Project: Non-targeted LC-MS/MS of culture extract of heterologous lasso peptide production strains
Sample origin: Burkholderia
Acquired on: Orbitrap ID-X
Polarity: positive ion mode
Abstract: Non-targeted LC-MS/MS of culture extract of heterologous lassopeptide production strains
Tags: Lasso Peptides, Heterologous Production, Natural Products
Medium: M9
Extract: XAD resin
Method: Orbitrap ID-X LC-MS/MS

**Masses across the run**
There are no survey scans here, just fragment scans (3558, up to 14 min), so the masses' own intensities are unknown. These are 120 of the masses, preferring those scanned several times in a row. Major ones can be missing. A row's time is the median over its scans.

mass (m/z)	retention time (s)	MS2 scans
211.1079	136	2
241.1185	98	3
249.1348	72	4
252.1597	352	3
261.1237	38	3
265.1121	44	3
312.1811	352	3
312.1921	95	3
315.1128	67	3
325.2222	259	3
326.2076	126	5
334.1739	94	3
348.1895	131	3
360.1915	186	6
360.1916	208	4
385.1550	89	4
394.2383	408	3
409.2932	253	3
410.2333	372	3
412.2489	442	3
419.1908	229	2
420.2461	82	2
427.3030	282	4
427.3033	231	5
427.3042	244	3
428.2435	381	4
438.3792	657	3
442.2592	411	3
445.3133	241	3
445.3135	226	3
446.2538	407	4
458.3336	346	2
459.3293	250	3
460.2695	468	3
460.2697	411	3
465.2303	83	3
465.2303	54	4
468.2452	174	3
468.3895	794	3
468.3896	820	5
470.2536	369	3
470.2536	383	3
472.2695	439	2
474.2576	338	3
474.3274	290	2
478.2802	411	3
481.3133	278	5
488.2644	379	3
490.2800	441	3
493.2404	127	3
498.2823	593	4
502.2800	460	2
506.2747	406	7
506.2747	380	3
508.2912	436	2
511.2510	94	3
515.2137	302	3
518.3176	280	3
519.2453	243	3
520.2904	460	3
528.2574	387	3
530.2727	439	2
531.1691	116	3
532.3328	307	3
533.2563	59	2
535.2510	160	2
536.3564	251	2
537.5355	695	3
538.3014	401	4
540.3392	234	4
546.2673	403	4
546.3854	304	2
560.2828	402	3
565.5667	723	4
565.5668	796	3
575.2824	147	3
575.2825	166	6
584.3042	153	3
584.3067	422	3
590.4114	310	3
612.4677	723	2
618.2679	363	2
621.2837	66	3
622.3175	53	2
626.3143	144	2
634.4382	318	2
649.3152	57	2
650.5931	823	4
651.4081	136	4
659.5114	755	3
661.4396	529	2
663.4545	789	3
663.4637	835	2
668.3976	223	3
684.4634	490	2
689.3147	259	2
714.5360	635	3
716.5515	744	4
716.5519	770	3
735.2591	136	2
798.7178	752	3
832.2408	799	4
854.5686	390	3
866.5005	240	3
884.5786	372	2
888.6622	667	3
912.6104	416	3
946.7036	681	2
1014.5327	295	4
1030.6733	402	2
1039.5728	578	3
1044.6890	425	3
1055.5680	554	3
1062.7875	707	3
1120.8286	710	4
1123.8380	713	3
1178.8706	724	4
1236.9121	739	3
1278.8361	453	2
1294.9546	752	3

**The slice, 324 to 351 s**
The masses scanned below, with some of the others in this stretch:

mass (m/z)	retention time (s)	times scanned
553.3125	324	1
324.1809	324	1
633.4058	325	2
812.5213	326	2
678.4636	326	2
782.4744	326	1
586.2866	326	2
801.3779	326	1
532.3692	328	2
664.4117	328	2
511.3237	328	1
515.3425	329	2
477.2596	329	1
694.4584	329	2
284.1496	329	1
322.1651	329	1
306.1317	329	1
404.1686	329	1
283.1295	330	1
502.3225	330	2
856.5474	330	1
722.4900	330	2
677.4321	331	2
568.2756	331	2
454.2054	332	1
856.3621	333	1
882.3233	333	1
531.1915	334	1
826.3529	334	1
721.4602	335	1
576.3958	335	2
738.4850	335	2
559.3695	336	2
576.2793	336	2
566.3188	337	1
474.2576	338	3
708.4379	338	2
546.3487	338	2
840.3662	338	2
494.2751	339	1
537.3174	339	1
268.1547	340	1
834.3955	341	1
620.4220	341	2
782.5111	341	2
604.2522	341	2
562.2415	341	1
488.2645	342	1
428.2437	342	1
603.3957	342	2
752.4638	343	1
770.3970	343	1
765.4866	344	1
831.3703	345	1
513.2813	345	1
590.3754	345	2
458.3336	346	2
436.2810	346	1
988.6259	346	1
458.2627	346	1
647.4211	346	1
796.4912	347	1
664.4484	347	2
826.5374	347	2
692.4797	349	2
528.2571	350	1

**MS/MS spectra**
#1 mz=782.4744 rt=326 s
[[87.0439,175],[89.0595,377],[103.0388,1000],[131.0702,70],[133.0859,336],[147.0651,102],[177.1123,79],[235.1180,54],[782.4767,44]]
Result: Likely formula C34H68O18 ([M+NH4]+, ion C34H72NO18+). (p = 0.94).
Assigned peaks: 782.4767: C34H72NO18+ (precursor); 235.1180: C10H19O6+; 177.1123: C8H17O4+; 147.0651: C6H11O4+; 131.0702: C6H11O3+; 103.0388: C4H7O3+; 89.0595: C4H9O2+; 87.0439: C4H7O2+

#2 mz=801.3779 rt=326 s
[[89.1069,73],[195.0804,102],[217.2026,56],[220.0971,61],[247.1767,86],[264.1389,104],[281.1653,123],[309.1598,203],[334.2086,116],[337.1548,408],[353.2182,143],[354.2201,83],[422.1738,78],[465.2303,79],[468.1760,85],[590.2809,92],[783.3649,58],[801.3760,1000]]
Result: Mass differences fit H2O to 783.3649. Fragments with one fitting formula: 89.1069 C4H13N2+.

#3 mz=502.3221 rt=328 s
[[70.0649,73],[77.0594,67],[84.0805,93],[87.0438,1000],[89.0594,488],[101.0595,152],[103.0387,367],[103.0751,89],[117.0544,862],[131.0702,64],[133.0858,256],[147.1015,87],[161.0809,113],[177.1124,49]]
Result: Likely formula C22H44O11 ([M+NH4]+, ion C22H48NO11+). (p = 0.97). Class: Carboxylic acids and derivatives.
Chance of each structure for C22H44O11 [M+NH4]+: COC(=O)COCCOCCOCCOCCOCCOCCOCCOCCOC(C)C 0.23; CC(C)(C)OC(=O)COCCOCCOCCOCCOCCOCCOCCOCCO 0.10; not listed 0.67
Assigned peaks: 177.1124: C8H17O4+; 161.0809: C7H13O4+; 147.1015: C7H15O3+; 131.0702: C6H11O3+; 117.0544: C5H9O3+; 103.0751: C5H11O2+; 103.0387: C4H7O3+; 101.0595: C5H9O2+; 89.0594: C4H9O2+; 87.0438: C4H7O2+; 77.0594: C3H9O2+

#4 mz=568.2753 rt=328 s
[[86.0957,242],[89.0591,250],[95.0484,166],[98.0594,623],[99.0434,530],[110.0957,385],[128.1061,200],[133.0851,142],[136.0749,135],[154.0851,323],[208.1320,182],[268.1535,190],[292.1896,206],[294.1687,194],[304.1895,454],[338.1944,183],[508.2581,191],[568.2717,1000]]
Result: Composition C28H42NO11+; not identified further. (p = 0.99).
Assigned peaks: 568.2717: C28H42NO11+ (precursor); 304.1895: C18H26NO3+; 292.1896: C17H26NO3+; 268.1535: C14H22NO4+; 208.1320: C12H18NO2+; 154.0851: C8H12NO2+; 136.0749: C8H10NO+; 128.1061: C7H14NO+; 110.0957: C7H12N+; 99.0434: C5H7O2+; 98.0594: C5H8NO+; 95.0484: C6H7O+; 89.0591: C4H9O2+; 86.0957: C5H12N+

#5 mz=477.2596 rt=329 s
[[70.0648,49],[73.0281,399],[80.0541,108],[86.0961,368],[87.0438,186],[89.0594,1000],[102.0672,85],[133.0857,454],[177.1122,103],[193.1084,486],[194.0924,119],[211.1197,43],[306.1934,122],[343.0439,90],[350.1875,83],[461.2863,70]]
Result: Fragments with one fitting formula: 89.0594 C4H9O2+, 87.0438 C4H7O2+, 86.0961 C5H12N+, 73.0281 C3H5O2+.

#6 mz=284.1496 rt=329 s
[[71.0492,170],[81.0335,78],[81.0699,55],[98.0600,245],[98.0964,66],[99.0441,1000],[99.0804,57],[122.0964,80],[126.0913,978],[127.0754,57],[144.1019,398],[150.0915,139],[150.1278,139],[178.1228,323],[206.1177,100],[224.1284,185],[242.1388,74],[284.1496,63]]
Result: Composition C14H22NO5+; not identified further. (p = 0.94).
Assigned peaks: 284.1496: C14H22NO5+ (precursor); 242.1388: C12H20NO4+ (loss of C2H2O); 224.1284: C12H18NO3+ (loss of C2H4O2); 206.1177: C12H16NO2+ (loss of C2H6O3); 178.1228: C11H16NO+; 150.1278: C10H16N+; 150.0915: C9H12NO+; 144.1019: C7H14NO2+; 127.0754: C7H11O2+; 126.0913: C7H12NO+; 122.0964: C8H12N+; 99.0804: C6H11O+; 99.0441: C5H7O2+; 98.0964: C6H12N+; 98.0600: C5H8NO+; 81.0699: C6H9+; 81.0335: C5H5O+; 71.0492: C4H7O+

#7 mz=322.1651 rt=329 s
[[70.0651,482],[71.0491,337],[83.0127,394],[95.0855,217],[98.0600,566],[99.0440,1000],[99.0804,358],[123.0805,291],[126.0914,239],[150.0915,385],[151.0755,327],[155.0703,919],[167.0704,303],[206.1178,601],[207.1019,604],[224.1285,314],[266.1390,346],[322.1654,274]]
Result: Composition C17H24NO5+; not identified further. (p = 0.95).
Assigned peaks: 322.1654: C17H24NO5+ (precursor); 266.1390: C14H20NO4+ (loss of C3H4O); 224.1285: C12H18NO3+ (loss of C5H6O2); 207.1019: C12H15O3+; 206.1178: C12H16NO2+; 167.0704: C9H11O3+; 155.0703: C8H11O3+; 151.0755: C9H11O2+; 150.0915: C9H12NO+; 126.0914: C7H12NO+; 123.0805: C8H11O+; 99.0804: C6H11O+; 99.0440: C5H7O2+; 98.0600: C5H8NO+; 95.0855: C7H11+; 83.0127: C4H3O2+; 71.0491: C4H7O+; 70.0651: C4H8N+

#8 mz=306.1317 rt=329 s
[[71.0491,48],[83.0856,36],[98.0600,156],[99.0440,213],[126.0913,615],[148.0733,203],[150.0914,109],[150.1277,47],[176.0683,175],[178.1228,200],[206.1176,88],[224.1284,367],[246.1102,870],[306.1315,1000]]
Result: Likely formula C14H21NO5 ([M+Na]+, ion C14H21NNaO5+). (p = 0.93).
Assigned peaks: 306.1315: C14H21NNaO5+ (precursor); 246.1102: C12H17NNaO3+ (loss of C2H4O2); 224.1284: C12H18NO3+ (loss of C2H3NaO2); 206.1176: C12H16NO2+; 178.1228: C11H16NO+; 176.0683: C8H11NNaO2+; 150.1277: C10H16N+; 150.0914: C9H12NO+; 148.0733: C7H11NNaO+; 126.0913: C7H12NO+; 99.0440: C5H7O2+; 98.0600: C5H8NO+; 83.0856: C6H11+; 71.0491: C4H7O+

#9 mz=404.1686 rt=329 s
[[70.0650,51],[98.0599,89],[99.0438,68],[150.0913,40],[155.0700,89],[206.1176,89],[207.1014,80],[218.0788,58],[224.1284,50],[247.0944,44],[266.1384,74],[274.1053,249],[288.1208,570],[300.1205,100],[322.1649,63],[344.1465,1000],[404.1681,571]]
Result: Likely formula C19H27NO7 ([M+Na]+, ion C19H27NNaO7+). (p = 0.95).
Assigned peaks: 404.1681: C19H27NNaO7+ (precursor); 344.1465: C17H23NNaO5+ (loss of C2H4O2); 322.1649: C17H24NO5+ (loss of C2H3NaO2); 300.1205: C15H19NNaO4+; 288.1208: C14H19NNaO4+; 274.1053: C13H17NNaO4+; 266.1384: C14H20NO4+; 247.0944: C12H16NaO4+; 224.1284: C12H18NO3+; 218.0788: C10H13NNaO3+; 207.1014: C12H15O3+; 206.1176: C12H16NO2+; 155.0700: C8H11O3+; 150.0913: C9H12NO+; 99.0438: C5H7O2+; 98.0599: C5H8NO+; 70.0650: C4H8N+

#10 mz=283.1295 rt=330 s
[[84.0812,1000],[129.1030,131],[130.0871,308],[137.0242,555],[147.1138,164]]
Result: Composition C13H19N2O5+; not identified further. May be an in-source fragment. (p = 0.95).
Assigned peaks: 130.0871: C6H12NO2+; 129.1030: C6H13N2O+; 84.0812: C5H10N+

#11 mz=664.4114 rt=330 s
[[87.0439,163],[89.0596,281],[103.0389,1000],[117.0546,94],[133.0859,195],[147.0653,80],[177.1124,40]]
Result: Likely formula C29H58O15 ([M+NH4]+, ion C29H62NO15+). (p = 0.99). Class: Carboxylic acids and derivatives.
Assigned peaks: 177.1124: C8H17O4+; 147.0653: C6H11O4+; 117.0546: C5H9O3+; 103.0389: C4H7O3+; 89.0596: C4H9O2+; 87.0439: C4H7O2+

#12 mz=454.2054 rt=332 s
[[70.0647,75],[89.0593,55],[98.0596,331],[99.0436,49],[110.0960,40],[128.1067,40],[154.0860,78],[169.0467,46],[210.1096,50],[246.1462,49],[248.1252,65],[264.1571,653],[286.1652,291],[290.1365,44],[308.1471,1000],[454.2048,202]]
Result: Ranked ion formulas (unconfirmed): C20H33NNaO9+, score 0.21. Mass differences fit C6H10O4 to 308.1471. Fragments with one fitting formula: 154.0860 C8H12NO2+, 98.0596 C5H8NO+, 89.0593 C4H9O2+, 70.0647 C4H8N+.

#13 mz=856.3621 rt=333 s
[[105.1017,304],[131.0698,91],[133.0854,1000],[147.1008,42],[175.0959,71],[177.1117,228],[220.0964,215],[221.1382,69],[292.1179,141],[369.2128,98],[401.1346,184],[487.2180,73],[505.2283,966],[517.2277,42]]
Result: Fragments with one fitting formula: 131.0698 C6H11O3+, 105.1017 C4H13N2O+.

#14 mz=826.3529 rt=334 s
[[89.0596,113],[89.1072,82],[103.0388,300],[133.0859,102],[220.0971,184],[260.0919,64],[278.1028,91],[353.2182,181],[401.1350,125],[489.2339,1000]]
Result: Fragments with one fitting formula: 103.0388 C4H7O3+, 89.1072 C4H13N2+, 89.0596 C4H9O2+.

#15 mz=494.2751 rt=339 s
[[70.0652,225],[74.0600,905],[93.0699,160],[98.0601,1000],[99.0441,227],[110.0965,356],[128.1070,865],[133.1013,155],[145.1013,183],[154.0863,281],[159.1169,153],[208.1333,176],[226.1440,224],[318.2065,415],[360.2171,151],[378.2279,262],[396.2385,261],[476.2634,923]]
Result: Composition C26H40NO8+; not identified further. (p = 1.00).
Assigned peaks: 476.2634: C26H38NO7+ (loss of H2O); 396.2385: C21H34NO6+ (loss of C5H6O2); 378.2279: C21H32NO5+; 360.2171: C21H30NO4+; 318.2065: C19H28NO3+; 226.1440: C12H20NO3+; 208.1333: C12H18NO2+; 159.1169: C12H15+; 154.0863: C8H12NO2+; 145.1013: C11H13+; 128.1070: C7H14NO+; 110.0965: C7H12N+; 99.0441: C5H7O2+; 98.0601: C5H8NO+; 93.0699: C7H9+; 74.0600: C3H8NO+; 70.0652: C4H8N+

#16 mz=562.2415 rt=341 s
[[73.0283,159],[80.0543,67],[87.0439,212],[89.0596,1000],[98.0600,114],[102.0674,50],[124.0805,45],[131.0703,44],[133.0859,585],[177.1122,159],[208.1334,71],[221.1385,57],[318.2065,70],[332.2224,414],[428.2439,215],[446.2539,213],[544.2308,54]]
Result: Ranked ion formulas (unconfirmed): C30H37NNaO8+, score 0.66. The first would be C30H37NO8 as [M+Na]+. If C30H37NNaO8+: assigned ions: 544.2308 C30H35NNaO7+, 428.2439 C25H34NO5+, 332.2224 C20H30NO3+, 318.2065 C19H28NO3+, 208.1334 C12H18NO2+, 131.0703 C6H11O3+, 98.0600 C5H8NO+, 87.0439 C4H7O2+, 73.0283 C3H5O2+.

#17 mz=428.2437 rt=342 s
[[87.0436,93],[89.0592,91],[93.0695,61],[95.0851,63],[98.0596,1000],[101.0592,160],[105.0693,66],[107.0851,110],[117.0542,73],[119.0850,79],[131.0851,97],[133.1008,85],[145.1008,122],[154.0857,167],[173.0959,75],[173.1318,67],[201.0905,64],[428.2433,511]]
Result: Tentative composition C25H34NO5+. (p = 0.82).
Assigned peaks: 428.2433: C25H34NO5+ (precursor); 201.0905: C13H13O2+; 173.1318: C13H17+; 173.0959: C12H13O+; 154.0857: C8H12NO2+; 145.1008: C11H13+; 131.0851: C10H11+; 119.0850: C9H11+; 117.0542: C5H9O3+; 107.0851: C8H11+; 105.0693: C8H9+; 101.0592: C5H9O2+; 98.0596: C5H8NO+; 95.0851: C7H11+; 93.0695: C7H9+; 87.0436: C4H7O2+

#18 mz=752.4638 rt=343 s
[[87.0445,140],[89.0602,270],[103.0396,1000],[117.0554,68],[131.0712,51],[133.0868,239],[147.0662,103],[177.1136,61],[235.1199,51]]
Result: Likely formula C33H66O17 ([M+NH4]+, ion C33H70NO17+). (p = 0.99). Class: Carboxylic acids and derivatives.
Assigned peaks: 117.0554: C5H9O3+; 103.0396: C4H7O3+; 89.0602: C4H9O2+; 87.0445: C4H7O2+

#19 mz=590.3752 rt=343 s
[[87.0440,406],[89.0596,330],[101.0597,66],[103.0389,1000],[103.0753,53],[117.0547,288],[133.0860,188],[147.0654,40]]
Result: Likely formula C26H52O13 ([M+NH4]+, ion C26H56NO13+). (p = 0.99).
Chance of each structure for C26H52O13 [M+NH4]+: COC(=O)COCCOCCOCCOCCOCCOCCOCCOCCOCCOCCOC(C)C 0.07; CC(C)(C)OC(=O)COCCOCCOCCOCCOCCOCCOCCOCCOCCOCCO 0.05; not listed 0.88
Assigned peaks: 147.0654: C6H11O4+; 117.0547: C5H9O3+; 103.0753: C5H11O2+; 103.0389: C4H7O3+; 101.0597: C5H9O2+; 89.0596: C4H9O2+; 87.0440: C4H7O2+

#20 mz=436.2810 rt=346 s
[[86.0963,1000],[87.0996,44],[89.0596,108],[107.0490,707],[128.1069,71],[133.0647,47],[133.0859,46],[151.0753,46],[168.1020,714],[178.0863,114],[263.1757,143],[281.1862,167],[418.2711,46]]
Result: Likely formula C23H37N3O5 ([M+H]+, ion C23H38N3O5+). (p = 1.00).
Assigned peaks: 281.1862: C15H25N2O3+; 263.1757: C15H23N2O2+; 178.0863: C10H12NO2+; 168.1020: C9H14NO2+; 151.0753: C9H11O2+; 133.0647: C9H9O+; 128.1069: C7H14NO+; 107.0490: C7H7O+; 86.0963: C5H12N+

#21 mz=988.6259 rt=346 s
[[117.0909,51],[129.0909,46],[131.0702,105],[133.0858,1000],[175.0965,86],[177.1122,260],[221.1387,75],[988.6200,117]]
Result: Tentative composition C44H94NO22+. (p = 0.62).
Assigned peaks: 988.6200: C44H94NO22+ (precursor); 221.1387: C10H21O5+; 177.1122: C8H17O4+; 175.0965: C8H15O4+; 131.0702: C6H11O3+; 129.0909: C7H13O2+; 117.0909: C6H13O2+

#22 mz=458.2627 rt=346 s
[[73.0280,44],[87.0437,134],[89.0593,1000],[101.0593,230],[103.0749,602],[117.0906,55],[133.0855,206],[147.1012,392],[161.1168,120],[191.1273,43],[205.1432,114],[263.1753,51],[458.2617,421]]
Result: Comes out with scan 20, and the two masses fit one molecule, C23H37N3O5, as [M+H]+ there and [M+Na]+ here. That would make the ion C23H37N3NaO5+.
Assigned peaks: 458.2617: C23H37N3NaO5+ (precursor); 263.1753: C15H23N2O2+; 205.1432: C10H21O4+; 191.1273: C9H19O4+; 161.1168: C8H17O3+; 147.1012: C7H15O3+; 117.0906: C6H13O2+; 103.0749: C5H11O2+; 101.0593: C5H9O2+; 87.0437: C4H7O2+; 73.0280: C3H5O2+

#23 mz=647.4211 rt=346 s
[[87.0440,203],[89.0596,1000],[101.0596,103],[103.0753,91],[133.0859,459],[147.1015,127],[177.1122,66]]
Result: Tentative composition C30H63O14+. (p = 0.80). Class: Organooxygen compounds.
Assigned peaks: 177.1122: C8H17O4+; 147.1015: C7H15O3+; 103.0753: C5H11O2+; 101.0596: C5H9O2+; 89.0596: C4H9O2+; 87.0440: C4H7O2+

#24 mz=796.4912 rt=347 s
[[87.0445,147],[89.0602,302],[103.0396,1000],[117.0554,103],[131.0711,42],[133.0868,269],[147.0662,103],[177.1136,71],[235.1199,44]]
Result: Likely formula C35H70O18 ([M+NH4]+, ion C35H74NO18+). (p = 0.93).
Assigned peaks: 131.0711: C6H11O3+; 117.0554: C5H9O3+; 103.0396: C4H7O3+; 89.0602: C4H9O2+; 87.0445: C4H7O2+

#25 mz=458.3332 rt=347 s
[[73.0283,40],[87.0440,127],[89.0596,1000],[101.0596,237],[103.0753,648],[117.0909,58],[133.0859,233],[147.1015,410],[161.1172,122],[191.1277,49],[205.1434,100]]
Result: Likely formula C21H44O9 ([M+NH4]+, ion C21H48NO9+). (p = 0.92). Class: Organooxygen compounds.
Assigned peaks: 205.1434: C10H21O4+; 191.1277: C9H19O4+; 161.1172: C8H17O3+; 147.1015: C7H15O3+; 117.0909: C6H13O2+; 103.0753: C5H11O2+; 101.0596: C5H9O2+; 89.0596: C4H9O2+; 87.0440: C4H7O2+; 73.0283: C3H5O2+

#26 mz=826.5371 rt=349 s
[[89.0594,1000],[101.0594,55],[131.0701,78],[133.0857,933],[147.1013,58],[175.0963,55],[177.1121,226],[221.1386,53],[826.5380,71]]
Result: Likely formula C37H76O18 ([M+NH4]+, ion C37H80NO18+). (p = 0.76).
Assigned peaks: 826.5380: C37H80NO18+ (precursor); 221.1386: C10H21O5+; 177.1121: C8H17O4+; 175.0963: C8H15O4+; 147.1013: C7H15O3+; 131.0701: C6H11O3+; 101.0594: C5H9O2+; 89.0594: C4H9O2+

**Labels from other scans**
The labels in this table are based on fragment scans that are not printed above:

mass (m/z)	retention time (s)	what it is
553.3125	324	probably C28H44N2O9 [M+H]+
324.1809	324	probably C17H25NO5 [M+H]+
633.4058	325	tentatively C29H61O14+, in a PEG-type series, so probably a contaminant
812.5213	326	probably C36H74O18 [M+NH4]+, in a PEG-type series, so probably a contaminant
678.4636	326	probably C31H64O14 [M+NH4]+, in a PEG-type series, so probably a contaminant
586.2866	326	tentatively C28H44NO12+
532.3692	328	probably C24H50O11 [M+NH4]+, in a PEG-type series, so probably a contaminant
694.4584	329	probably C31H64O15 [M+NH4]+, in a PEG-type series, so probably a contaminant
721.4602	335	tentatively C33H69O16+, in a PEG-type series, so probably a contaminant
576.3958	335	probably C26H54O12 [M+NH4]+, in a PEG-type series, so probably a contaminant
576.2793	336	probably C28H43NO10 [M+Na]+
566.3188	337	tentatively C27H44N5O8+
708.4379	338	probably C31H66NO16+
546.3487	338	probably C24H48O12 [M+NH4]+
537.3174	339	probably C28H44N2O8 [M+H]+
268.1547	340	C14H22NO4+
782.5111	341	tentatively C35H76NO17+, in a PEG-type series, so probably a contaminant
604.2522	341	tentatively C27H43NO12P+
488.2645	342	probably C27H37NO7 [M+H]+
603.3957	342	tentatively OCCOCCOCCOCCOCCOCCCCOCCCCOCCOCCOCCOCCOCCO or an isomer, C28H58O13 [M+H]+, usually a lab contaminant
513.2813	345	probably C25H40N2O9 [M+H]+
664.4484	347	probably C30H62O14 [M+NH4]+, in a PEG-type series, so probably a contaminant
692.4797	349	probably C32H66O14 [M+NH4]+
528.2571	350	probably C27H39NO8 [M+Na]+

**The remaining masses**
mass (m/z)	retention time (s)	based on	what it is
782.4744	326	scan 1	probably C34H68O18 [M+NH4]+, in a PEG-type series, so probably a contaminant
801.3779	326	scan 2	unknown
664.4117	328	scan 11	probably C29H58O15 [M+NH4]+
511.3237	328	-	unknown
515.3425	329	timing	probably [M+H]+ of the molecule that gives 532.3692 (C24H50O11), in a PEG-type series, so probably a contaminant
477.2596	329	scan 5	unknown
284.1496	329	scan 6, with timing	probably [M+H]+ of the molecule that gives 306.1317 (C14H21NO5)
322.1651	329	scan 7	C17H24NO5+
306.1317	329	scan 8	probably C14H21NO5 [M+Na]+
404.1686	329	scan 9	probably C19H27NO7 [M+Na]+
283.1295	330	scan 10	probably C13H19N2O5+
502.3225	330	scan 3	probably C22H44O11 [M+NH4]+
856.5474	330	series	probably an ethoxylated polymer, in a series 44.026 Da apart in neutral mass
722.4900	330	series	probably an ethoxylated polymer, in a series 44.026 Da apart in neutral mass
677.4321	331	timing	probably [M+H]+ of the molecule that gives 694.4584 (C31H64O15), in a PEG-type series, so probably a contaminant
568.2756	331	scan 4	C28H42NO11+
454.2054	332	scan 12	unknown
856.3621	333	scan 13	unknown
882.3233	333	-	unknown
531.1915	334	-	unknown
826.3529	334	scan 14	unknown
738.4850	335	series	probably an ethoxylated polymer, in a series 44.026 Da apart in neutral mass
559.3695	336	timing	probably [M+H]+ of the molecule that gives 576.3958 (C26H54O12), in a PEG-type series, so probably a contaminant
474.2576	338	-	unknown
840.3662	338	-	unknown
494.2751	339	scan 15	C26H40NO8+
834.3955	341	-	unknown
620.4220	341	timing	probably [M+NH4]+ of the molecule that gives 603.3957 (tentatively OCCOCCOCCOCCOCCOCCCCOCCCCOCCOCCOCCOCCOCCO or an isomer), usually a lab contaminant
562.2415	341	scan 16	unknown
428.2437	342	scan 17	tentatively C25H34NO5+
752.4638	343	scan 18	probably C33H66O17 [M+NH4]+
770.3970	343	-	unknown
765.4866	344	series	probably an ethoxylated polymer, in a series 44.026 Da apart in neutral mass
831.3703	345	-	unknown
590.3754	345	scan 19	probably C26H52O13 [M+NH4]+
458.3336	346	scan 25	probably C21H44O9 [M+NH4]+, in a PEG-type series, so probably a contaminant
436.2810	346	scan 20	probably C23H37N3O5 [M+H]+
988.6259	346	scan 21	tentatively C44H94NO22+
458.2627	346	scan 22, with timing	probably [M+Na]+ of the molecule that gives 436.2810 (C23H37N3O5)
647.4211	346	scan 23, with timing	probably [M+H]+ of the molecule that gives 664.4484 (C30H62O14), in a PEG-type series, so probably a contaminant
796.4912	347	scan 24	probably C35H70O18 [M+NH4]+
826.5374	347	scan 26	probably C37H76O18 [M+NH4]+, in a PEG-type series, so probably a contaminant

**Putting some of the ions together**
- At 328 s, 2 masses probably come from one molecule, C24H50O11, in a PEG-type series, so probably a contaminant: 532.3692 [M+NH4]+ and 515.3425 [M+H]+.
- At 329 s, 2 masses probably come from one molecule, C31H64O15, in a PEG-type series, so probably a contaminant: 694.4584 [M+NH4]+ and 677.4321 [M+H]+.
- At 329 s, 2 masses probably come from one molecule, C14H21NO5: 306.1317 [M+Na]+ and 284.1496 [M+H]+.
- At 335 s, 2 masses probably come from one molecule, C26H54O12, in a PEG-type series, so probably a contaminant: 576.3958 [M+NH4]+ and 559.3695 [M+H]+.
- At 342 s, 2 masses probably come from one molecule, tentatively OCCOCCOCCOCCOCCOCCCCOCCCCOCCOCCOCCOCCOCCO or an isomer (C28H58O13), usually a lab contaminant: 603.3957 [M+H]+ and 620.4220 [M+NH4]+.
- At 346 s, 2 masses probably come from one molecule, C23H37N3O5: 436.2810 [M+H]+ and 458.2627 [M+Na]+.
- At 347 s, 2 masses probably come from one molecule, C30H62O14, in a PEG-type series, so probably a contaminant: 664.4484 [M+NH4]+ and 647.4211 [M+H]+.